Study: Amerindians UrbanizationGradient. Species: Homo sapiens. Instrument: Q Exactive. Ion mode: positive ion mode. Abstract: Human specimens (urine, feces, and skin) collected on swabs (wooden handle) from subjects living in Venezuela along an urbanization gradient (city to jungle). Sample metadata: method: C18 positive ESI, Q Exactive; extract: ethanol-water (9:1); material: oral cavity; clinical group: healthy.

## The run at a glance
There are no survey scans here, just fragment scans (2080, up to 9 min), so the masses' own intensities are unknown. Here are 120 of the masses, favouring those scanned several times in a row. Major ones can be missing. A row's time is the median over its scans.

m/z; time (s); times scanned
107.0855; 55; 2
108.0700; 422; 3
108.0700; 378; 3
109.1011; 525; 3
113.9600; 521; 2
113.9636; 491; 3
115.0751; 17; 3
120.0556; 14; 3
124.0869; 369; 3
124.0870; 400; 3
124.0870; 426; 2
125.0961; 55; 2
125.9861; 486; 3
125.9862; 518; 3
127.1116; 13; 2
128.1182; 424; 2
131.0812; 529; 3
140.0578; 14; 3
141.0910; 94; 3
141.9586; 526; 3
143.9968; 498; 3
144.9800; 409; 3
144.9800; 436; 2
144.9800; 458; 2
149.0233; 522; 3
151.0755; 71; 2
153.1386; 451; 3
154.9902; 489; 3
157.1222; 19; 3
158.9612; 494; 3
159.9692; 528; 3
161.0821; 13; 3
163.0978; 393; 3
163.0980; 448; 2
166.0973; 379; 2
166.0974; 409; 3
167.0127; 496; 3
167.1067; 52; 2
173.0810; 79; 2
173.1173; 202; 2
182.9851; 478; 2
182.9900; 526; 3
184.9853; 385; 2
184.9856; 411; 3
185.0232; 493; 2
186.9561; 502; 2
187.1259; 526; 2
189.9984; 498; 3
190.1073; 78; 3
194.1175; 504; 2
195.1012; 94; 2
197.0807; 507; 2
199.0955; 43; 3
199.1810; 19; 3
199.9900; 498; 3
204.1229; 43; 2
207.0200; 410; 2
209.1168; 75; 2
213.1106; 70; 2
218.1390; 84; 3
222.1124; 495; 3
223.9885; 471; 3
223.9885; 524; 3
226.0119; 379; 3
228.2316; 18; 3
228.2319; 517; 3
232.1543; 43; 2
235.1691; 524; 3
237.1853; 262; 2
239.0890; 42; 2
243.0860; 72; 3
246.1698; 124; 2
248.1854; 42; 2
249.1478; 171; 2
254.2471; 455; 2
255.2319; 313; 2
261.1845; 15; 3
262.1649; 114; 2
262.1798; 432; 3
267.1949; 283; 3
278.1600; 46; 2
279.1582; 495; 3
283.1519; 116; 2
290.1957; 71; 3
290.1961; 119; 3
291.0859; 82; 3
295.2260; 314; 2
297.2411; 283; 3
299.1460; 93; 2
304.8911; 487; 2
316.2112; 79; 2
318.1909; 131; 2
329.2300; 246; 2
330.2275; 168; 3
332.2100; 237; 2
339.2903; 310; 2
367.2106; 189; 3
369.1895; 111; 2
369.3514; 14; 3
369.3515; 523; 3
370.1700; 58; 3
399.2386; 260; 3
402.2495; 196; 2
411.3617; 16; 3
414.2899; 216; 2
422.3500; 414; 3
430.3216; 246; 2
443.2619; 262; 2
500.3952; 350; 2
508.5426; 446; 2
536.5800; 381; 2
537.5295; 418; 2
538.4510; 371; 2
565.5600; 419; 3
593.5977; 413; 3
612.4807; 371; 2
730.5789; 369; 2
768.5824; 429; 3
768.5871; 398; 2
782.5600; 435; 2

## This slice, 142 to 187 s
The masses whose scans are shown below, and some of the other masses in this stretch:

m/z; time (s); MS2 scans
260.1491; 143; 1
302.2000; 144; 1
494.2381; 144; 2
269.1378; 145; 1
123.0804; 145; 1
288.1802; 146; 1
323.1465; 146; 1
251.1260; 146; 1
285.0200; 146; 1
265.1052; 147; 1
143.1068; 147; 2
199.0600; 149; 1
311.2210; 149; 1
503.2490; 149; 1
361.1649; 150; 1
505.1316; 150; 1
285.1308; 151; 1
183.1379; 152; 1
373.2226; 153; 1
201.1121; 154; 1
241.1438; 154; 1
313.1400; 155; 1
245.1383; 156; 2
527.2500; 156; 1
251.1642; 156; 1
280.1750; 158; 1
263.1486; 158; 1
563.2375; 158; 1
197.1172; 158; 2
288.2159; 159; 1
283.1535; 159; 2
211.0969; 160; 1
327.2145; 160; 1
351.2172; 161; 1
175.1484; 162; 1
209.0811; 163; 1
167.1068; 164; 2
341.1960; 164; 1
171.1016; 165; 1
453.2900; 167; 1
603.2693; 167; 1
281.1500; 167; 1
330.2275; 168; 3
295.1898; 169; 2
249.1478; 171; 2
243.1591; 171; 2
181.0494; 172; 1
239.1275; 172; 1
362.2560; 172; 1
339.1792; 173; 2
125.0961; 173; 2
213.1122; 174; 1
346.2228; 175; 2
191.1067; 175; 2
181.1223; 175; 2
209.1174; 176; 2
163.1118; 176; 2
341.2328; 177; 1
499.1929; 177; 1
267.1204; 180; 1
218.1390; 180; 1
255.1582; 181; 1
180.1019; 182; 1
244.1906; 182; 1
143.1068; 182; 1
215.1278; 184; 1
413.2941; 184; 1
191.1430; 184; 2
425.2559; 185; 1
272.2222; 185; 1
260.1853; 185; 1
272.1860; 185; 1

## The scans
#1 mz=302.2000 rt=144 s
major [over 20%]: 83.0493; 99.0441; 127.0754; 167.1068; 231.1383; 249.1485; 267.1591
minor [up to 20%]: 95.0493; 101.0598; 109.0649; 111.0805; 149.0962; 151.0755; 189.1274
Fragments with one fitting formula: 95.0493 C6H7O+, 83.0493 C5H7O+.

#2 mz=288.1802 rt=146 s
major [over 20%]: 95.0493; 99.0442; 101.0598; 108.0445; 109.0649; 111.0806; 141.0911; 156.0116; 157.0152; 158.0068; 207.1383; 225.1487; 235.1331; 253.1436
C14H26NO5+; most likely C14H25NO5 as [M+H]+. No structure assigned. A better scan would help confirm this. Estimated probability 0.82.
Annotated peaks:
  253.1436: C14H21O4+ (H2O + NH3 lost)
  235.1331: C14H19O3+ (2 H2O + NH3 lost)
  225.1487: C13H21O3+ (CH5NO2 lost)
  207.1383: C13H19O2+
  141.0911: C8H13O2+
  111.0806: C7H11O+
  109.0649: C7H9O+
  108.0445: C6H6NO+
  101.0598: C5H9O2+
  99.0442: C5H7O2+
  95.0493: C6H7O+

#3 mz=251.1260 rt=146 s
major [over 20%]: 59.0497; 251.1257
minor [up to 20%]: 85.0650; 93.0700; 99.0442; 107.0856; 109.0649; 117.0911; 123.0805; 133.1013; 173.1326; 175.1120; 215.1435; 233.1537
C12H20NaO4+; most likely C12H20O4 as [M+Na]+. No structure assigned. This ion alone may not settle the call. Estimated probability 0.77.
Annotated peaks:
  251.1257: precursor
  175.1120: C12H15O+
  117.0911: C6H13O2+
  109.0649: C7H9O+
  107.0856: C8H11+
  99.0442: C5H7O2+
  93.0700: C7H9+
  85.0650: C5H9O+
  59.0497: C3H7O+

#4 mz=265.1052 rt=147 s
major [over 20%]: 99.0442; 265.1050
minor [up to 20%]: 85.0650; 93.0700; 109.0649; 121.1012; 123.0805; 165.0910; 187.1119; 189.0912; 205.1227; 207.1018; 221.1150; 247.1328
C12H18NaO5+; most likely C12H18O5 as [M+Na]+. No structure assigned. Estimated probability 0.80.
Annotated peaks:
  265.1050: precursor
  221.1150: C11H18NaO3+ (CO2 lost)
  207.1018: C12H15O3+
  189.0912: C12H13O2+
  165.0910: C10H13O2+
  109.0649: C7H9O+
  99.0442: C5H7O2+
  93.0700: C7H9+
  85.0650: C5H9O+

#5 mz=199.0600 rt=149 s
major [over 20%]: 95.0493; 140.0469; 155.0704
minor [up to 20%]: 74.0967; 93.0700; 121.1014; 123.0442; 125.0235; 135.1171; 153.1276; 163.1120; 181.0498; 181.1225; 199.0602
C9H10O5, seen as [M+H]+. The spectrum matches Syringic acid, COc1cc(C(=O)O)cc(OC)c1O (MSI level 2).
Annotated peaks:
  199.0602: precursor
  181.0498: C9H9O4+ (H2O lost)
  155.0704: C8H11O3+ (CO2 lost)
  140.0469: C7H8O3+•
  125.0235: C6H5O3+ (C3H6O2 lost)
  123.0442: C7H7O2+ (C2H4O3 lost)
  95.0493: C6H7O+

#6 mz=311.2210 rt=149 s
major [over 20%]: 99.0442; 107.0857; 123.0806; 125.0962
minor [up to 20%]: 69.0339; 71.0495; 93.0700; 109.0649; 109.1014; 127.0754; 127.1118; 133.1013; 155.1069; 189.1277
Ion formula C18H31O4+; adduct and structure open. Estimated probability 1.00.
Annotated peaks:
  155.1069: C9H15O2+
  127.1118: C8H15O+
  127.0754: C7H11O2+
  109.1014: C8H13+
  109.0649: C7H9O+
  107.0857: C8H11+
  99.0442: C5H7O2+
  93.0700: C7H9+
  71.0495: C4H7O+
  69.0339: C4H5O+

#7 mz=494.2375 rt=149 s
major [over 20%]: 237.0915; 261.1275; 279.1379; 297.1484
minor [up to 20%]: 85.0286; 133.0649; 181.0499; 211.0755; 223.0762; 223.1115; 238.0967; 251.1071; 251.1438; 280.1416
Ion formula C25H36NO9+; adduct and structure open. Estimated probability 1.00.
Annotated peaks:
  297.1484: C19H21O3+
  261.1275: C19H17O+
  251.1438: C18H19O+
  251.1071: C17H15O2+
  237.0915: C16H13O2+
  223.1115: C16H15O+
  223.0762: C15H11O2+
  211.0755: C14H11O2+
  181.0499: C9H9O4+
  133.0649: C9H9O+

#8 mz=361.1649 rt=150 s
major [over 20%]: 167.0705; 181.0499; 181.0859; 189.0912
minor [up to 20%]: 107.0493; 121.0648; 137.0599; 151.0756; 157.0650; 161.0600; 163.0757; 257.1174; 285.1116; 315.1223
C20H25O6+; most likely C20H24O6 as [M+H]+. No structure assigned. Estimated probability 0.74.
Annotated peaks:
  315.1223: C18H19O5+ (C2H6O lost)
  285.1116: C17H17O4+ (C3H8O2 lost)
  257.1174: C16H17O3+
  189.0912: C12H13O2+
  181.0859: C10H13O3+
  181.0499: C9H9O4+
  167.0705: C9H11O3+
  163.0757: C10H11O2+
  161.0600: C10H9O2+
  157.0650: C11H9O+
  151.0756: C9H11O2+
  137.0599: C8H9O2+
  121.0648: C8H9O+
  107.0493: C7H7O+

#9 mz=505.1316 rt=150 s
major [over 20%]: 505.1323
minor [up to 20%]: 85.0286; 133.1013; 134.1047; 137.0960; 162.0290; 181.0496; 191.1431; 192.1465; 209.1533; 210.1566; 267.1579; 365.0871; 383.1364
[M+Na]+ of C22H26O12; a weak lead is 4-Hydroxy-2-methoxyphenol 1-O-(6-O-syringoyl)glucoside, COc1cc(O)ccc1OC1OC(COC(=O)c2cc(OC)c(O)c(OC)c2)C(O)C(O)C1O or something close to it. Estimated probability 0.52.
Chance of each structure for C22H26O12 [M+Na]+:
  4-Hydroxy-2-methoxyphenol 1-O-(6-O-syringoyl)glucoside, COc1cc(O)ccc1OC1OC(COC(=O)c2cc(OC)c(O)c(OC)c2)C(O)C(O)C1O, p=0.27
  COc1cc(OC2OC(COC(=O)c3cc(OC)c(O)c(OC)c3)C(O)C(O)C2O)ccc1O, p=0.13
  other, p=0.60
Annotated peaks:
  505.1323: precursor
  365.0871: C17H17O9+
  209.1533: C13H21O2+
  191.1431: C13H19O+
  181.0496: C9H9O4+
  162.0290: C7H7NaO3+•
  137.0960: C9H13O+
  85.0286: C4H5O2+

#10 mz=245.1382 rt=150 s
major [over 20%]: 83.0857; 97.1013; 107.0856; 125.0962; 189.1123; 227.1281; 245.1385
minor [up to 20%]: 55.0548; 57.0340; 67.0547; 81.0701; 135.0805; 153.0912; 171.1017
Level 3: related to the [M+H]+ ion of Diethyl 2-methyl-3-oxosuccinate, CCOC(=O)C(=O)C(C)C(=O)OCC, with +C3H6 (+42.0470 Da). That gives C12H20O5 ([M+H]+). The link is tentative.
Annotated peaks:
  245.1385: precursor
  189.1123: C9H17O4+ (C3H4O lost)
  171.1017: C9H15O3+ (C3H6O2 lost)
  153.0912: C9H13O2+ (C3H8O3 lost)
  107.0856: C8H11+
  97.1013: C7H13+
  83.0857: C6H11+
  81.0701: C6H9+
  67.0547: C5H7+
  57.0340: C3H5O+
  55.0548: C4H7+

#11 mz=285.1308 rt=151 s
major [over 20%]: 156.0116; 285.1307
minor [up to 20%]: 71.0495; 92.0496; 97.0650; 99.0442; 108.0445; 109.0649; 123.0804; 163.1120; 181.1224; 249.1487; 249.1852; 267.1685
Tentative composition C12H22NaO6+. This ion alone may not settle the call.

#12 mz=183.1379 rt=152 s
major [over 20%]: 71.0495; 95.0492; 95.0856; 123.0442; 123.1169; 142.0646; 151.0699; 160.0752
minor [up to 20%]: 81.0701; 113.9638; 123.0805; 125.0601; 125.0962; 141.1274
C11H19O2+; most likely C11H18O2 as [M+H]+. No structure assigned. Estimated probability 0.82.
Annotated peaks:
  141.1274: C9H17O+ (C2H2O lost)
  125.0601: C7H9O2+ (C4H10 lost)
  123.1169: C9H15+ (C2H4O2 lost)
  95.0856: C7H11+ (C4H8O2 lost)
  95.0492: C6H7O+ (C5H12O lost)
  81.0701: C6H9+
  71.0495: C4H7O+

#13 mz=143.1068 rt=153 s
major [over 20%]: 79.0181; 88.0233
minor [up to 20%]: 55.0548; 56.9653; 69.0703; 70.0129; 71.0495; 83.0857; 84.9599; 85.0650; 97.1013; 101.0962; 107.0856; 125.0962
C8H15O2+; most likely C8H14O2 as [M+H]+. No structure assigned. Some main peaks are unassigned, so the spectrum may be mixed.

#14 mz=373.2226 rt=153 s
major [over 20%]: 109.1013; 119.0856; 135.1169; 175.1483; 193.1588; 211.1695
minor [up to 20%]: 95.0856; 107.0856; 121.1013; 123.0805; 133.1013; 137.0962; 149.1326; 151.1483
C19H33O7+; most likely C19H32O7 as [M+H]+. No structure assigned. Estimated probability 0.98. Likely class: Fatty Acyls.
Chance of each structure for C19H32O7 [M+H]+:
  CC1=CC(=O)CC(C)(C)C1CCC(C)OC1OC(CO)C(O)C(O)C1O, p=0.12
  other, p=0.88
Annotated peaks:
  211.1695: C13H23O2+
  193.1588: C13H21O+
  175.1483: C13H19+
  151.1483: C11H19+
  149.1326: C11H17+
  137.0962: C9H13O+
  135.1169: C10H15+
  119.0856: C9H11+
  109.1013: C8H13+
  107.0856: C8H11+
  95.0856: C7H11+

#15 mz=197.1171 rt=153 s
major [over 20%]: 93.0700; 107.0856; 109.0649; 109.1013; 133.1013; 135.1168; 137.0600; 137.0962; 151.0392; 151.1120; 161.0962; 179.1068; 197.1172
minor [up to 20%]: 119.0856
[M+H]+ of C11H16O3, probably Loliolide, CC1(C)CC(O)CC2(C)OC(=O)C=C12. Estimated probability 0.81.
Chance of each structure for C11H16O3 [M+H]+:
  Loliolide, CC1(C)CC(O)CC2(C)OC(=O)C=C12, p=0.81
  other, p=0.19
Annotated peaks:
  197.1172: precursor
  179.1068: C11H15O2+ (H2O lost)
  161.0962: C11H13O+ (2 H2O lost)
  151.1120: C10H15O+ (CH2O2 lost)
  137.0962: C9H13O+ (C2H4O2 lost)
  137.0600: C8H9O2+ (C3H8O lost)
  135.1168: C10H15+ (CH2O3 lost)
  119.0856: C9H11+ (C2H6O3 lost)
  109.1013: C8H13+ (C3H4O3 lost)
  109.0649: C7H9O+ (C4H8O2 lost)
  107.0856: C8H11+ (C3H6O3 lost)
  93.0700: C7H9+

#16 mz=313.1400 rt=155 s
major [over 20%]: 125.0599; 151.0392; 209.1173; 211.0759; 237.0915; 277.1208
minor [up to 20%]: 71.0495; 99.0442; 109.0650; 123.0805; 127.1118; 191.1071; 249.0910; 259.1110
Tentative composition C14H21N2O6+. The call may need more than this one scan. Estimated probability 0.66.
Chance of each structure for C14H20N2O6 [M+H]+:
  O=C(O)CCC(=O)N1CCCC1C(=O)N1CCCC1C(=O)O (in silico), p=0.12
  other, p=0.88
Annotated peaks:
  209.1173: C12H17O3+
  191.1071: C12H15O2+
  151.0392: C8H7O3+
  127.1118: C8H15O+
  125.0599: C7H9O2+
  109.0650: C7H9O+
  99.0442: C5H7O2+
  71.0495: C4H7O+

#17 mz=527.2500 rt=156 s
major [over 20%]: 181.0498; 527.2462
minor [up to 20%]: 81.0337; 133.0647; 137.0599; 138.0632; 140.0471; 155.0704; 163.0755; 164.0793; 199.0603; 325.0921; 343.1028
Tentative composition C24H40NaO11+. Estimated probability 0.63.
Annotated peaks:
  527.2462: precursor
  343.1028: C15H19O9+
  199.0603: C9H11O5+
  181.0498: C9H9O4+
  163.0755: C10H11O2+
  137.0599: C8H9O2+

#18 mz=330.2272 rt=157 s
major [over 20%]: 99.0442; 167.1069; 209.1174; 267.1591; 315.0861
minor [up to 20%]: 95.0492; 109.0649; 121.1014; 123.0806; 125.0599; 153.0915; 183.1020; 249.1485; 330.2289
C17H32NO5+; most likely C17H28O5 as [M+NH4]+. No structure assigned. Estimated probability 0.83.
Chance of each structure for C17H28O5 [M+NH4]+:
  Arteether, CCOC1OC2OC3(C)CCC4C(C)CCC(C1C)C24OO3, p=0.22
  other, p=0.78
Annotated peaks:
  330.2289: precursor
  267.1591: C15H23O4+
  249.1485: C15H21O3+
  183.1020: C10H15O3+
  167.1069: C10H15O2+
  153.0915: C9H13O2+
  125.0599: C7H9O2+
  109.0649: C7H9O+
  99.0442: C5H7O2+
  95.0492: C6H7O+

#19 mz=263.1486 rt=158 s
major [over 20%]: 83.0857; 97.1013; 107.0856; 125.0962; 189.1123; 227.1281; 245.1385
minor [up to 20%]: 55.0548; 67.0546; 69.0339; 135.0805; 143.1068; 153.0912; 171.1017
Likely the lipid MG 9:1;O2 (C12H22O6, [M+H]+). Estimated probability 0.78.
Annotated peaks:
  245.1385: C12H21O5+ (H2O lost)
  227.1281: C12H19O4+ (2 H2O lost)
  189.1123: C9H17O4+ (C3H6O2 lost)
  171.1017: C9H15O3+ (C3H8O3 lost)
  153.0912: C9H13O2+
  143.1068: C8H15O2+
  107.0856: C8H11+
  97.1013: C7H13+
  83.0857: C6H11+
  69.0339: C4H5O+
  67.0546: C5H7+
  55.0548: C4H7+

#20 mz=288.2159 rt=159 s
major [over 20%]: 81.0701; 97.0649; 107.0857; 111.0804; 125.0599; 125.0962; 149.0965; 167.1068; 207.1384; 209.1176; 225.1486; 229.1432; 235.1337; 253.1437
Tentative composition C15H30NO4+. A better scan would help confirm this. Estimated probability 0.74.
Annotated peaks:
  229.1432: C12H21O4+ (C3H9N lost)
  225.1486: C13H21O3+
  207.1384: C13H19O2+
  149.0965: C10H13O+
  125.0599: C7H9O2+
  111.0804: C7H11O+
  107.0857: C8H11+
  97.0649: C6H9O+
  81.0701: C6H9+

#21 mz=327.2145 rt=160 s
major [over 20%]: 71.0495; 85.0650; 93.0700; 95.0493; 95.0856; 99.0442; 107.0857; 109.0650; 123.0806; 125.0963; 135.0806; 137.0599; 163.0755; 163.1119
C18H31O5+; most likely C18H30O5 as [M+H]+. No structure assigned. Estimated probability 0.87.
Annotated peaks:
  163.1119: C11H15O+
  163.0755: C10H11O2+
  137.0599: C8H9O2+
  109.0650: C7H9O+
  107.0857: C8H11+
  99.0442: C5H7O2+
  95.0856: C7H11+
  95.0493: C6H7O+
  93.0700: C7H9+
  85.0650: C5H9O+
  71.0495: C4H7O+

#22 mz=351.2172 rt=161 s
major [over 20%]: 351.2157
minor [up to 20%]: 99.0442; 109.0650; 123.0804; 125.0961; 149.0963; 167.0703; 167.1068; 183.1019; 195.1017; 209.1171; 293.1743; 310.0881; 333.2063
Ion formula C20H31O5+; adduct and structure open. A better scan would help confirm this. Estimated probability 0.98.
Annotated peaks:
  351.2157: precursor
  333.2063: C20H29O4+ (H2O lost)
  293.1743: C17H25O4+ (C3H6O lost)
  209.1171: C12H17O3+
  195.1017: C11H15O3+
  183.1019: C10H15O3+
  167.1068: C10H15O2+
  167.0703: C9H11O3+
  149.0963: C10H13O+
  109.0650: C7H9O+
  99.0442: C5H7O2+

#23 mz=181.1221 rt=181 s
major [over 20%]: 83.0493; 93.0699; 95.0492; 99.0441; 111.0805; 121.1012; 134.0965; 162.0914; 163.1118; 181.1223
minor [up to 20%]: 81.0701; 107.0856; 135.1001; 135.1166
Ion formula C11H17O2+; adduct and structure open. Estimated probability 1.00.
Annotated peaks:
  181.1223: precursor
  163.1118: C11H15O+ (H2O lost)
  135.1166: C10H15+ (CH2O2 lost)
  111.0805: C7H11O+ (C4H6O lost)
  107.0856: C8H11+ (C3H6O2 lost)
  99.0441: C5H7O2+ (C6H10 lost)
  95.0492: C6H7O+ (C5H10O lost)
  93.0699: C7H9+ (C4H8O2 lost)
  83.0493: C5H7O+ (C6H10O lost)
  81.0701: C6H9+

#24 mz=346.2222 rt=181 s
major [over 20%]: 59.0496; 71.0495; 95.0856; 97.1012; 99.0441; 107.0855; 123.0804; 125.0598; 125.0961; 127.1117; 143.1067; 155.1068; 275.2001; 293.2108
C17H32NO6+; most likely C17H28O6 as [M+NH4]+. No structure assigned. Estimated probability 0.85.
Annotated peaks:
  155.1068: C9H15O2+
  143.1067: C8H15O2+
  127.1117: C8H15O+
  125.0598: C7H9O2+
  107.0855: C8H11+
  99.0441: C5H7O2+
  97.1012: C7H13+
  95.0856: C7H11+
  71.0495: C4H7O+
  59.0496: C3H7O+

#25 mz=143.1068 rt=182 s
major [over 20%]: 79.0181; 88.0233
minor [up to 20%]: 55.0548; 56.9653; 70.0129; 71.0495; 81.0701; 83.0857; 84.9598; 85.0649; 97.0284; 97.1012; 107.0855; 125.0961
C8H15O2+; most likely C8H14O2 as [M+H]+. No structure assigned. Some main peaks are unassigned, so the spectrum may be mixed.

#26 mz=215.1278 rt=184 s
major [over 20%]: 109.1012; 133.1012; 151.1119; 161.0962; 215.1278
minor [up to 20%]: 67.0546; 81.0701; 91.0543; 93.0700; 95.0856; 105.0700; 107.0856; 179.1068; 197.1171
Tentatively the lipid FA 11:2;O2 (C11H18O4, [M+H]+). Estimated probability 0.61.
Annotated peaks:
  215.1278: precursor
  197.1171: C11H17O3+ (H2O lost)
  179.1068: C11H15O2+ (2 H2O lost)
  161.0962: C11H13O+ (3 H2O lost)
  151.1119: C10H15O+ (CH2O2 + H2O lost)
  109.1012: C8H13+
  107.0856: C8H11+
  105.0700: C8H9+
  95.0856: C7H11+
  93.0700: C7H9+
  91.0543: C7H7+
  81.0701: C6H9+
  67.0546: C5H7+

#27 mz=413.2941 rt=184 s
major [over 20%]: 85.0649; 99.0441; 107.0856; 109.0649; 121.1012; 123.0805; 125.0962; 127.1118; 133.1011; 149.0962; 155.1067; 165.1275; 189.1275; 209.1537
Fragments with one fitting formula: 107.0856 C8H11+, 85.0649 C5H9O+.

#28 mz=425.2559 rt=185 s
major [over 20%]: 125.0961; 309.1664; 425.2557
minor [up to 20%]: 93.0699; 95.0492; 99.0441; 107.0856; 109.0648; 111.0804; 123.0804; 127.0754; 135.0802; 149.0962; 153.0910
Fragments with one fitting formula: 107.0856 C8H11+, 93.0699 C7H9+.

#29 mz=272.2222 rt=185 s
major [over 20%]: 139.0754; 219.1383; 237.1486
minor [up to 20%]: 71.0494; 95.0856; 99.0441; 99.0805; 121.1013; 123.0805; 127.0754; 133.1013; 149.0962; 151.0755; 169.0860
C15H30NO3+; most likely C15H26O3 as [M+NH4]+. No structure assigned. Some main peaks are unassigned, so the spectrum may be mixed.

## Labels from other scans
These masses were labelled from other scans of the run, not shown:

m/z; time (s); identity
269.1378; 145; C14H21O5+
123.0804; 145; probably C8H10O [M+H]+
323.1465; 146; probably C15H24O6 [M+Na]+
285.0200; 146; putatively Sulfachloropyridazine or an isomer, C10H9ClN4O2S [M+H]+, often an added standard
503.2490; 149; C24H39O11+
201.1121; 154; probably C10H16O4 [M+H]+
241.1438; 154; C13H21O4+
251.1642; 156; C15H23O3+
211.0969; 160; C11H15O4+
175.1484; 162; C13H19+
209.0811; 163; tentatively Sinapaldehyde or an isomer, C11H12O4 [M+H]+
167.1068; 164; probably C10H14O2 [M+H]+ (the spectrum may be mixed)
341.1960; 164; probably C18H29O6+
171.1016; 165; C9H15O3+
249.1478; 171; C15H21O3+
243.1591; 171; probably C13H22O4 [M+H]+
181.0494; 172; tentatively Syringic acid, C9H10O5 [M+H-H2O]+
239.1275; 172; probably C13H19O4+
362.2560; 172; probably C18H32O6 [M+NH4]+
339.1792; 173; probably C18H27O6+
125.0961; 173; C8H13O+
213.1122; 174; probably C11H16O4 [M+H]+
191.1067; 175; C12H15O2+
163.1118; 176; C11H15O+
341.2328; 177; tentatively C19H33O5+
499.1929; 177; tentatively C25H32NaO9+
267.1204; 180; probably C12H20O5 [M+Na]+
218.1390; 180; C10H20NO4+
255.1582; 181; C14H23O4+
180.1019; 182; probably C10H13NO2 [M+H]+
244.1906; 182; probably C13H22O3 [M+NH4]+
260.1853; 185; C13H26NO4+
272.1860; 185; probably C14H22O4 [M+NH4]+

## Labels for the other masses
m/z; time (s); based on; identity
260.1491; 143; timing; probably [M+NH4]+ of the molecule that gives 265.1052 (C12H18O5)
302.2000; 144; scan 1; unknown
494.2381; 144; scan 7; C25H36NO9+
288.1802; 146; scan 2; probably C14H25NO5 [M+H]+
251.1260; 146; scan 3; probably C12H20O4 [M+Na]+
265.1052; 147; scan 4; probably C12H18O5 [M+Na]+
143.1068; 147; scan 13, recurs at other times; probably C8H14O2 [M+H]+ (the spectrum may be mixed) (perhaps background, or a peak's tail)
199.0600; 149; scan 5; putatively Syringic acid, C9H10O5 [M+H]+
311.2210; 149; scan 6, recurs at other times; C18H31O4+ (perhaps background, or a peak's tail)
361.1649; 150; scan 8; probably C20H24O6 [M+H]+
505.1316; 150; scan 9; tentatively 4-Hydroxy-2-methoxyphenol 1-O-(6-O-syringoyl)glucoside or an isomer, C22H26O12 [M+Na]+
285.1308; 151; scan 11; tentatively C12H22NaO6+
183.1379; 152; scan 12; probably C11H18O2 [M+H]+
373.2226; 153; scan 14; probably C19H32O7 [M+H]+
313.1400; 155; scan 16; tentatively C14H21N2O6+
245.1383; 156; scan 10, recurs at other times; probably C12H20O5 [M+H]+ (perhaps background, or a peak's tail)
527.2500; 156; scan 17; tentatively C24H40NaO11+
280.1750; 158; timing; probably [M+NH4]+ of the molecule that gives 263.1486 (likely MG 9:1;O2)
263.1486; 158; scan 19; likely MG 9:1;O2, C12H22O6 [M+H]+
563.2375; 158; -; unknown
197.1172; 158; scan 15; likely Loliolide, C11H16O3 [M+H]+
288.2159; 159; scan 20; tentatively C15H30NO4+
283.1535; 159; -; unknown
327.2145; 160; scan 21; probably C18H30O5 [M+H]+
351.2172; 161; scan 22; probably C20H31O5+
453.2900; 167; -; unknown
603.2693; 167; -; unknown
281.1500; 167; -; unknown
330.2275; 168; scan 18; probably C17H28O5 [M+NH4]+
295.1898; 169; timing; probably [M+H-H2O]+ of the molecule that gives 330.2275 (C17H28O5)
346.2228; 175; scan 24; probably C17H28O6 [M+NH4]+
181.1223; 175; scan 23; C11H17O2+
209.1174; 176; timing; probably [M+H-2H2O]+ of the molecule that gives 267.1204 (C12H20O5)
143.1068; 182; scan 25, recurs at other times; probably C8H14O2 [M+H]+ (the spectrum may be mixed) (perhaps background, or a peak's tail)
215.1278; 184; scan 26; tentatively FA 11:2;O2, C11H18O4 [M+H]+
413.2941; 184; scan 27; unknown
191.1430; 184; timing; probably [M+H-2H2O]+ of the molecule that gives 244.1906 (C13H22O3)
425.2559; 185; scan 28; unknown
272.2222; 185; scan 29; probably C15H26O3 [M+NH4]+ (the spectrum may be mixed)

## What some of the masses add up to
- At 147 s, 2 masses probably come from one molecule, C12H18O5: 265.1052 [M+Na]+ and 260.1491 [M+NH4]+.
- At 158 s, 2 masses probably come from one molecule, likely MG 9:1;O2 (C12H22O6): 263.1486 [M+H]+ and 280.1750 [M+NH4]+.
- At 168 s, 2 masses probably come from one molecule, C17H28O5: 330.2275 [M+NH4]+ and 295.1898 [M+H-H2O]+.
- At 180 s, 2 masses probably come from one molecule, C12H20O5: 267.1204 [M+Na]+ and 209.1174 [M+H-2H2O]+.
- At 182 s, 2 masses probably come from one molecule, C13H22O3: 244.1906 [M+NH4]+ and 191.1430 [M+H-2H2O]+.